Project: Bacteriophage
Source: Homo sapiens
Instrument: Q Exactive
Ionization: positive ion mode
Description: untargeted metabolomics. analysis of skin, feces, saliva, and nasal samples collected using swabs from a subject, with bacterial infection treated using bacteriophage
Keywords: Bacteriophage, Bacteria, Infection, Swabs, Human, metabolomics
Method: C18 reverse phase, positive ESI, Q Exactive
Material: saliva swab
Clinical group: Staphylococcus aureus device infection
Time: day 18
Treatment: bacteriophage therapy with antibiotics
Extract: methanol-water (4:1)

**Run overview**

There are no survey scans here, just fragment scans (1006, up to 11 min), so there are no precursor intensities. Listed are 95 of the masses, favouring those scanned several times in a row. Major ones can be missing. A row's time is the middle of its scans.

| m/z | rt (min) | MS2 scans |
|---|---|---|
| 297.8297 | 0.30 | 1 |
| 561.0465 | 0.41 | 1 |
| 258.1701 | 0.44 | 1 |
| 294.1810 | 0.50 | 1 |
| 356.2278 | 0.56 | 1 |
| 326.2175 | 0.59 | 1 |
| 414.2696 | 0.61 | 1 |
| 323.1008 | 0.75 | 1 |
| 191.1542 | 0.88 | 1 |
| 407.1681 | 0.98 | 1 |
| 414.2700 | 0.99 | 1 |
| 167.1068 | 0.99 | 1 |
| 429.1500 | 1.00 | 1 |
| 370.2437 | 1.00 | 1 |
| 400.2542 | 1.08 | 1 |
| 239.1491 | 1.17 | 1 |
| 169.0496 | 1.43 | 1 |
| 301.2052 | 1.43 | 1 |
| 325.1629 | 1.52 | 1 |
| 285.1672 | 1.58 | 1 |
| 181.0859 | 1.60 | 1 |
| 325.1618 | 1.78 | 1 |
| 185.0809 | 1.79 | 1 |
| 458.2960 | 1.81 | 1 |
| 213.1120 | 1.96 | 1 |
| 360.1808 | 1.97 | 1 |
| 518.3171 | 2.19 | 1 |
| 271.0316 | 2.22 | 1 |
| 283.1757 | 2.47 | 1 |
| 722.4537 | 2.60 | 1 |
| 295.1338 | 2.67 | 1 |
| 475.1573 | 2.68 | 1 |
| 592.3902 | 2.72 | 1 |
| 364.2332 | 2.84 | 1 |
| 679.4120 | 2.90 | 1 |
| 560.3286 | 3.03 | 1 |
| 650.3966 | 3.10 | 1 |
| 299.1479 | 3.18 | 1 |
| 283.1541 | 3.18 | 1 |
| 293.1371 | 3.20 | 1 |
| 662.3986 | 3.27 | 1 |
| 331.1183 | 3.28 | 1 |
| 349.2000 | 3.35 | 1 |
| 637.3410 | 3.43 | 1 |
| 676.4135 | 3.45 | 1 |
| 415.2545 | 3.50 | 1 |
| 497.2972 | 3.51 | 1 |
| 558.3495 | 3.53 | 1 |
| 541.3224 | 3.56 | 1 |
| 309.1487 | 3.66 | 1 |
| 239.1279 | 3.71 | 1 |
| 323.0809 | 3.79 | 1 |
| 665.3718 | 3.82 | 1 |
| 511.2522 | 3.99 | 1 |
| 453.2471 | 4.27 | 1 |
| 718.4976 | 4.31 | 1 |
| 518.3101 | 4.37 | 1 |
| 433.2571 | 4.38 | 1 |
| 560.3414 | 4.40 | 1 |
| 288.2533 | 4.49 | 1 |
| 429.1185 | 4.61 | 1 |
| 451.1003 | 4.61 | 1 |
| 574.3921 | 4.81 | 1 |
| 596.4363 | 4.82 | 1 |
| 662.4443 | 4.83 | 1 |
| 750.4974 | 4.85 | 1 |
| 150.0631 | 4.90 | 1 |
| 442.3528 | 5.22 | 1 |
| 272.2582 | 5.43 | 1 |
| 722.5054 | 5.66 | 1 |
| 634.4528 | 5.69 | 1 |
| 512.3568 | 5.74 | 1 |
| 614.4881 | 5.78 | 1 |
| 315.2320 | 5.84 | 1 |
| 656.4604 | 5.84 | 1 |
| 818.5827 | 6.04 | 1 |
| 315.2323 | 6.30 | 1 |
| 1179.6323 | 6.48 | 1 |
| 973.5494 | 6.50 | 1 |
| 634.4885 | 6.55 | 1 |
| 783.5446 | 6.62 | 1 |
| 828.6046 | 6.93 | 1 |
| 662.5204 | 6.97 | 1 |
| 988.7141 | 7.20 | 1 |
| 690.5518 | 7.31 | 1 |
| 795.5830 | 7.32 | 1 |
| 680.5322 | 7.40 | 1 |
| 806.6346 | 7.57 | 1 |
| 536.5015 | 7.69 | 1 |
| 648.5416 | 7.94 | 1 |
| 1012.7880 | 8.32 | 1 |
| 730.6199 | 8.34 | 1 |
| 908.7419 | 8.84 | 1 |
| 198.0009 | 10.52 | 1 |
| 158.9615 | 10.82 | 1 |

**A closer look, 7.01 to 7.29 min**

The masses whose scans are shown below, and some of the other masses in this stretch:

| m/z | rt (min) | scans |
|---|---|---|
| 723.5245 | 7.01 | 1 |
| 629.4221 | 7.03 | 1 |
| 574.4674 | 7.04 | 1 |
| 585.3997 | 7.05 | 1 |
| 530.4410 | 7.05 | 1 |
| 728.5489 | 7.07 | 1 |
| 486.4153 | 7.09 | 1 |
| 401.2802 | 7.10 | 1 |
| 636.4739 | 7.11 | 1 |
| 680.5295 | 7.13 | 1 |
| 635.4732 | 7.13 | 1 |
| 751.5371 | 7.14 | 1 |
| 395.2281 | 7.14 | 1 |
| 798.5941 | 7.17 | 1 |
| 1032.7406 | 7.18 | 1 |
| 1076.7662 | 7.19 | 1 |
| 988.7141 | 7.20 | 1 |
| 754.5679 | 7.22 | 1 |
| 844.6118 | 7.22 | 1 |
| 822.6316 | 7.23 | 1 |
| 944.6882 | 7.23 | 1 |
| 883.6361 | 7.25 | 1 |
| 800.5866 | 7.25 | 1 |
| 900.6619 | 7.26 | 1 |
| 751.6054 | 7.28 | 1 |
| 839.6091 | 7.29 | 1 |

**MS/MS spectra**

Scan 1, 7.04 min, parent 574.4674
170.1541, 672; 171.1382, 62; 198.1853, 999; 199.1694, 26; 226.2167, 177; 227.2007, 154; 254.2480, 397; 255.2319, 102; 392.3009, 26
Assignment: Ion formula probably C32H64NO7+.
Peak formulas, by exact mass:
255.2319: C16H31O2+
254.2480: C16H32NO+
227.2007: C14H27O2+
226.2167: C14H28NO+
198.1853: C12H24NO+
171.1382: C10H19O2+
170.1541: C10H20NO+

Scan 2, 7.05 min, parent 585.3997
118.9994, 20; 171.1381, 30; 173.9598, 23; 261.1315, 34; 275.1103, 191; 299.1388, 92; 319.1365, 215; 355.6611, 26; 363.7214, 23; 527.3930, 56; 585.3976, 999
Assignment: [M+Na]+ of C30H58O9; a weak lead is CCCCCCCCCCCCCCCCCC(=O)OCCOCCOCCOCCOCCOCC(=O)O or something close to it.
Peak formulas, by exact mass:
585.3976: C30H58NaO9+ (precursor)
527.3930: C28H56NaO7+ (C2H2O2 lost)
319.1365: C12H24NaO8+
275.1103: C10H20NaO7+
261.1315: C10H22NaO6+
171.1381: C10H19O2+

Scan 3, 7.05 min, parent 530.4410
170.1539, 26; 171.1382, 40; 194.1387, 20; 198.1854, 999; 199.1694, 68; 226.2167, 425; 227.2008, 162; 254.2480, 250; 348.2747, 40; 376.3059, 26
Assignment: Ion formula probably C30H60NO6+.
Peak formulas, by exact mass:
254.2480: C16H32NO+
227.2008: C14H27O2+
226.2167: C14H28NO+
199.1694: C12H23O2+
198.1854: C12H24NO+
171.1382: C10H19O2+

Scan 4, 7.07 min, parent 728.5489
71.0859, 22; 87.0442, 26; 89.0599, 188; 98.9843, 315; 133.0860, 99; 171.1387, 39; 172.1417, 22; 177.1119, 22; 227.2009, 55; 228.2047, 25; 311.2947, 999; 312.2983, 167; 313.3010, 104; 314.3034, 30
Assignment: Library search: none. Formula: undetermined. Small ions: 133.0860 C6H13O3+, 89.0599 C4H9O2+. Possible markers: 89.0599 (polyethylene glycol unit).

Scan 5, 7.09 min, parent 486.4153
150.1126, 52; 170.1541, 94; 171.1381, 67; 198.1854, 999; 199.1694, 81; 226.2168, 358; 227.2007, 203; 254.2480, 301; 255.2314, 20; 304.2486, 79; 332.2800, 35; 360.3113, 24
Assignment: Ion formula probably C28H56NO5+.
Peak formulas, by exact mass:
304.2486: C16H34NO4+ (C12H22O lost)
254.2480: C16H32NO+
227.2007: C14H27O2+
226.2168: C14H28NO+
199.1694: C12H23O2+
198.1854: C12H24NO+
171.1381: C10H19O2+
170.1541: C10H20NO+
150.1126: C6H16NO3+

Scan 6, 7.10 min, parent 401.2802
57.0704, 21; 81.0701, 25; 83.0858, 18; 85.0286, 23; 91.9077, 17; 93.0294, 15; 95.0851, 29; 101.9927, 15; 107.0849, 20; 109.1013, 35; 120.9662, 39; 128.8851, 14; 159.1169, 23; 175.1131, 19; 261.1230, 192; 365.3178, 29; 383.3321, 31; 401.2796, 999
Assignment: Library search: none. Tentative formulas, best first: C24H37N2O3+ 0.68. Top candidate: [M+H]+ of C24H36N2O3. Assuming C24H37N2O3+: peaks explained: 261.1230 C14H17N2O3+, 159.1169 C12H15+, 109.1013 C8H13+, 107.0849 C8H11+, 95.0851 C7H11+, 85.0286 C4H5O2+, 83.0858 C6H11+, 81.0701 C6H9+, 57.0704 C4H9+.

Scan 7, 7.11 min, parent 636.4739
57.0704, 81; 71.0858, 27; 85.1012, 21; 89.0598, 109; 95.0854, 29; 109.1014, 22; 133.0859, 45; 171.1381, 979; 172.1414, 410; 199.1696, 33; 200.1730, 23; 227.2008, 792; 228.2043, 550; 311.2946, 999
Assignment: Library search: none. Tentative formulas, best first: C39H62N3O4+ 0.14. Small ions: 171.1381 C10H19O2+, 89.0598 C4H9O2+, 57.0704 C4H9+.

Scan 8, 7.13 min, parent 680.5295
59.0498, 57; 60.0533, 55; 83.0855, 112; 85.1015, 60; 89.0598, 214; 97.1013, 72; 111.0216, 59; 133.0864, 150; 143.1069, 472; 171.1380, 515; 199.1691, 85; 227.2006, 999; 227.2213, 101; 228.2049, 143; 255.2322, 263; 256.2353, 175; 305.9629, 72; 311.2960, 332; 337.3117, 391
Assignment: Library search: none. Tentative formulas, best first: C36H74NO10+ 0.16. Small ions: 171.1380 C10H19O2+, 143.1069 C8H15O2+, 133.0864 C6H13O3+, 97.1013 C7H13+, 89.0598 C4H9O2+, 85.1015 C6H13+, 83.0855 C6H11+, 59.0498 C3H7O+. Possible markers: 89.0598 (polyethylene glycol unit).

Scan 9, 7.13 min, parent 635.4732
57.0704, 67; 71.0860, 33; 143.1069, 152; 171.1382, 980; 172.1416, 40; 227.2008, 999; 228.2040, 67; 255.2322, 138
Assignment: Ion formula probably C34H67O10+.
Candidates for C34H66O10 [M+H]+, with the chance of each:
44% CCCCCCCCCCCC(=O)OCCOCCOCCOCCOCCOCCOCCOC(=O)CCCCCCC
56% not listed
Peak formulas, by exact mass:
255.2322: C16H31O2+
227.2008: C14H27O2+
171.1382: C10H19O2+
143.1069: C8H15O2+
57.0704: C4H9+

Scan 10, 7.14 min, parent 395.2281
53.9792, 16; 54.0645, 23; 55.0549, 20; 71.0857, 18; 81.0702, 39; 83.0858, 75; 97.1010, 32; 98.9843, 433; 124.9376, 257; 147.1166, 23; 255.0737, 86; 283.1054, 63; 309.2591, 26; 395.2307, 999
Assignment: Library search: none. Formula: undetermined. Small ions: 147.1166 C11H15+, 97.1010 C7H13+, 83.0858 C6H11+, 81.0702 C6H9+.

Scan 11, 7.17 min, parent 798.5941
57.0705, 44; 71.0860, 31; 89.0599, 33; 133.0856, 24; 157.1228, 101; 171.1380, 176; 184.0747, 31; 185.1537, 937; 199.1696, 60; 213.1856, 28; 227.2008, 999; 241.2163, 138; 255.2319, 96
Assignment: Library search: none. Formula: undetermined. Small ions: 171.1380 C10H19O2+, 157.1228 C9H17O2+.

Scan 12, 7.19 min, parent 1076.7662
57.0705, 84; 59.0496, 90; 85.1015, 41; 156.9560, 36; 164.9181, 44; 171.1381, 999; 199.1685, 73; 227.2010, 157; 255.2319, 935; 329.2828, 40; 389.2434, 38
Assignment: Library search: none. Formula: undetermined. Small ions: 171.1381 C10H19O2+, 59.0496 C3H7O+, 57.0705 C4H9+.

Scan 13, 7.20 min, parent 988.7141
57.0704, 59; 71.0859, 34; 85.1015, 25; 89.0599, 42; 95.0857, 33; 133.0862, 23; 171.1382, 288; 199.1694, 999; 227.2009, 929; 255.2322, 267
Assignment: Likely formula C50H98O17 ([M+NH4]+, ion C50H102NO17+).
Candidates for C50H98O17 [M+NH4]+, with the chance of each:
16% CCCCCCCCCCCC(=O)OCCOCCOCCOCCOCCOCCOCCOCCOCCOCCOCCOCCOCCOCCOC(=O)CCCCCCCCC (in silico)
84% not listed
Peak formulas, by exact mass:
255.2322: C16H31O2+
227.2009: C14H27O2+
199.1694: C12H23O2+
171.1382: C10H19O2+
89.0599: C4H9O2+
57.0704: C4H9+

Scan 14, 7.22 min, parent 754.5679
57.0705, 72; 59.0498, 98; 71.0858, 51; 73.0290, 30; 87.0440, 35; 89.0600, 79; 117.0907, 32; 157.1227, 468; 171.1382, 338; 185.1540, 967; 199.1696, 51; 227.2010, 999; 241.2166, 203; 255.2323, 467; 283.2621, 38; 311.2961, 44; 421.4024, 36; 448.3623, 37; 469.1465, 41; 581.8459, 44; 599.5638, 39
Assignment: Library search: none. Tentative formulas, best first: C39H80NO12+ 0.58. Assuming C39H80NO12+: peaks explained: 255.2323 C16H31O2+, 241.2166 C15H29O2+, 227.2010 C14H27O2+, 199.1696 C12H23O2+, 185.1540 C11H21O2+, 171.1382 C10H19O2+, 157.1227 C9H17O2+, 89.0600 C4H9O2+, 71.0858 C5H11+, 59.0498 C3H7O+, 57.0705 C4H9+.

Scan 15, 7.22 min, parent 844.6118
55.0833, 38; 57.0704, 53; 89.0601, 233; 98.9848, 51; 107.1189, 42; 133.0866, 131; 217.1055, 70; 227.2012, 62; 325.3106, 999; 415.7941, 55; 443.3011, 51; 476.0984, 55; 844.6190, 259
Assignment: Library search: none. Formula: undetermined. Small ions: 133.0866 C6H13O3+, 89.0601 C4H9O2+, 57.0704 C4H9+. Possible markers: 89.0601 (polyethylene glycol unit).

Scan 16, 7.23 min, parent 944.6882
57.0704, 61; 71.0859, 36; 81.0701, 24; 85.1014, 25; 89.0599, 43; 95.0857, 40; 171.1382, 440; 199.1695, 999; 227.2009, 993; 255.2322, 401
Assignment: Likely formula C48H94O16 ([M+NH4]+, ion C48H98NO16+). Class: Glycerolipids.
Candidates for C48H94O16 [M+NH4]+, with the chance of each:
11% CCCCCCCCCCCCCC(=O)OCCOCCOCCOCCOCCOCCOCCOCCOCCOCCOCCOCCOCCOC(=O)CCCCCCC (in silico)
10% CCCCCCCCCCCC(=O)OCCOCCOCCOCCOCCOCCOCCOCCOCCOCCOCCOCCOCCOC(=O)CCCCCCCCC (in silico)
79% not listed
Peak formulas, by exact mass:
255.2322: C16H31O2+
227.2009: C14H27O2+
199.1695: C12H23O2+
171.1382: C10H19O2+
95.0857: C7H11+
89.0599: C4H9O2+
57.0704: C4H9+

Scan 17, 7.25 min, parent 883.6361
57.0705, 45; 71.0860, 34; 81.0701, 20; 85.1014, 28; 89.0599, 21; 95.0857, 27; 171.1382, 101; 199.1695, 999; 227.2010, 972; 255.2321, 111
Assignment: The ion is C46H91O15+. Another ion of the same compound would help confirm this.
Peak formulas, by exact mass:
255.2321: C16H31O2+
227.2010: C14H27O2+
199.1695: C12H23O2+
171.1382: C10H19O2+
57.0705: C4H9+

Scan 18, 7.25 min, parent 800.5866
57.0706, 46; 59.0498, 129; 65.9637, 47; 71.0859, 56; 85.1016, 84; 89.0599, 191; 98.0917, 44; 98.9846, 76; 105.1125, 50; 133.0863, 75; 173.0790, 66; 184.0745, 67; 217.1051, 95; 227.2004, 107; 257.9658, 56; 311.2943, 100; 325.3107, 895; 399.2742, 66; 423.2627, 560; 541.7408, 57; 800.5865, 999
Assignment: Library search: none. Formula: undetermined. Small ions: 133.0863 C6H13O3+, 89.0599 C4H9O2+, 85.1016 C6H13+, 71.0859 C5H11+, 59.0498 C3H7O+. Possible markers: 89.0599 (polyethylene glycol unit).

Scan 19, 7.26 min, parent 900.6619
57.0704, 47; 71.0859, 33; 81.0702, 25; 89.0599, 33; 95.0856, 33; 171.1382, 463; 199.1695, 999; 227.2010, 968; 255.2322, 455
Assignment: Likely formula C46H90O15 ([M+NH4]+, ion C46H94NO15+). Class: Glycerolipids.
Candidates for C46H90O15 [M+NH4]+, with the chance of each:
48% CCCCCCCCCCCC(=O)OCCOCCOCCOCCOCCOCCOCCOCCOCCOCCOCCOCCOC(=O)CCCCCCCCC
8% CCCCCCCCCCCCCC(=O)OCCOCCOCCOCCOCCOCCOCCOCCOCCOCCOCCOCCOC(=O)CCCCCCC (in silico)
44% not listed
Peak formulas, by exact mass:
255.2322: C16H31O2+
227.2010: C14H27O2+
199.1695: C12H23O2+
171.1382: C10H19O2+
57.0704: C4H9+

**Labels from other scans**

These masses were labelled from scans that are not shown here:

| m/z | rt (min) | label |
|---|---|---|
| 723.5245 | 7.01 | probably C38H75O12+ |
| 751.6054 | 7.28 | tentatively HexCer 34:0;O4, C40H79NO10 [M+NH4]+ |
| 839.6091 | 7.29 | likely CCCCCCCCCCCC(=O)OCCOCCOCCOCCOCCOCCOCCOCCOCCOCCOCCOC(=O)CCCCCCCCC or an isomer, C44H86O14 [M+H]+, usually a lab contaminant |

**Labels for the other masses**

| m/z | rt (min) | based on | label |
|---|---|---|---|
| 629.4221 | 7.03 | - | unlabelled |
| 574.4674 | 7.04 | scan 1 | tentatively C32H64NO7+, in a PEG-type series, so probably a contaminant |
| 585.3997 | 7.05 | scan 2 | tentatively CCCCCCCCCCCCCCCCCC(=O)OCCOCCOCCOCCOCCOCC(=O)O or an isomer, C30H58O9 [M+Na]+, usually a lab contaminant |
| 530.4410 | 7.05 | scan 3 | tentatively C30H60NO6+, in a PEG-type series, so probably a contaminant |
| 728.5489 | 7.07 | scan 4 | unlabelled |
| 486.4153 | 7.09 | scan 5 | tentatively C28H56NO5+, in a PEG-type series, so probably a contaminant |
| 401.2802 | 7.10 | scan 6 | unlabelled |
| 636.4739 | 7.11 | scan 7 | unlabelled |
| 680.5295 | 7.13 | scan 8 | unlabelled |
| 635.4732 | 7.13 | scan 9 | tentatively C34H67O10+ |
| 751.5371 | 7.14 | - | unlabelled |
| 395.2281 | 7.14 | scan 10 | unlabelled |
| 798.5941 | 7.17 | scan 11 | unlabelled |
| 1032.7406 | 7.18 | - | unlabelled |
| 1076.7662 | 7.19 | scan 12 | unlabelled |
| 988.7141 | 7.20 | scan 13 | probably C50H98O17 [M+NH4]+ |
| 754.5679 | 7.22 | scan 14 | unlabelled |
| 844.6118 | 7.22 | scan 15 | unlabelled |
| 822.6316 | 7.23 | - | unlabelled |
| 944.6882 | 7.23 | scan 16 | probably C48H94O16 [M+NH4]+ |
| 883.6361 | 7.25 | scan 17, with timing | probably [M+H]+ of the molecule that gives 900.6619 (C46H90O15) |
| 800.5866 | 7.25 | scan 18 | unlabelled |
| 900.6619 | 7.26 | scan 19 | probably C46H90O15 [M+NH4]+ |

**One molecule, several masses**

- At 7.26 min, 2 masses probably come from one molecule, C46H90O15: 900.6619 [M+NH4]+ and 883.6361 [M+H]+.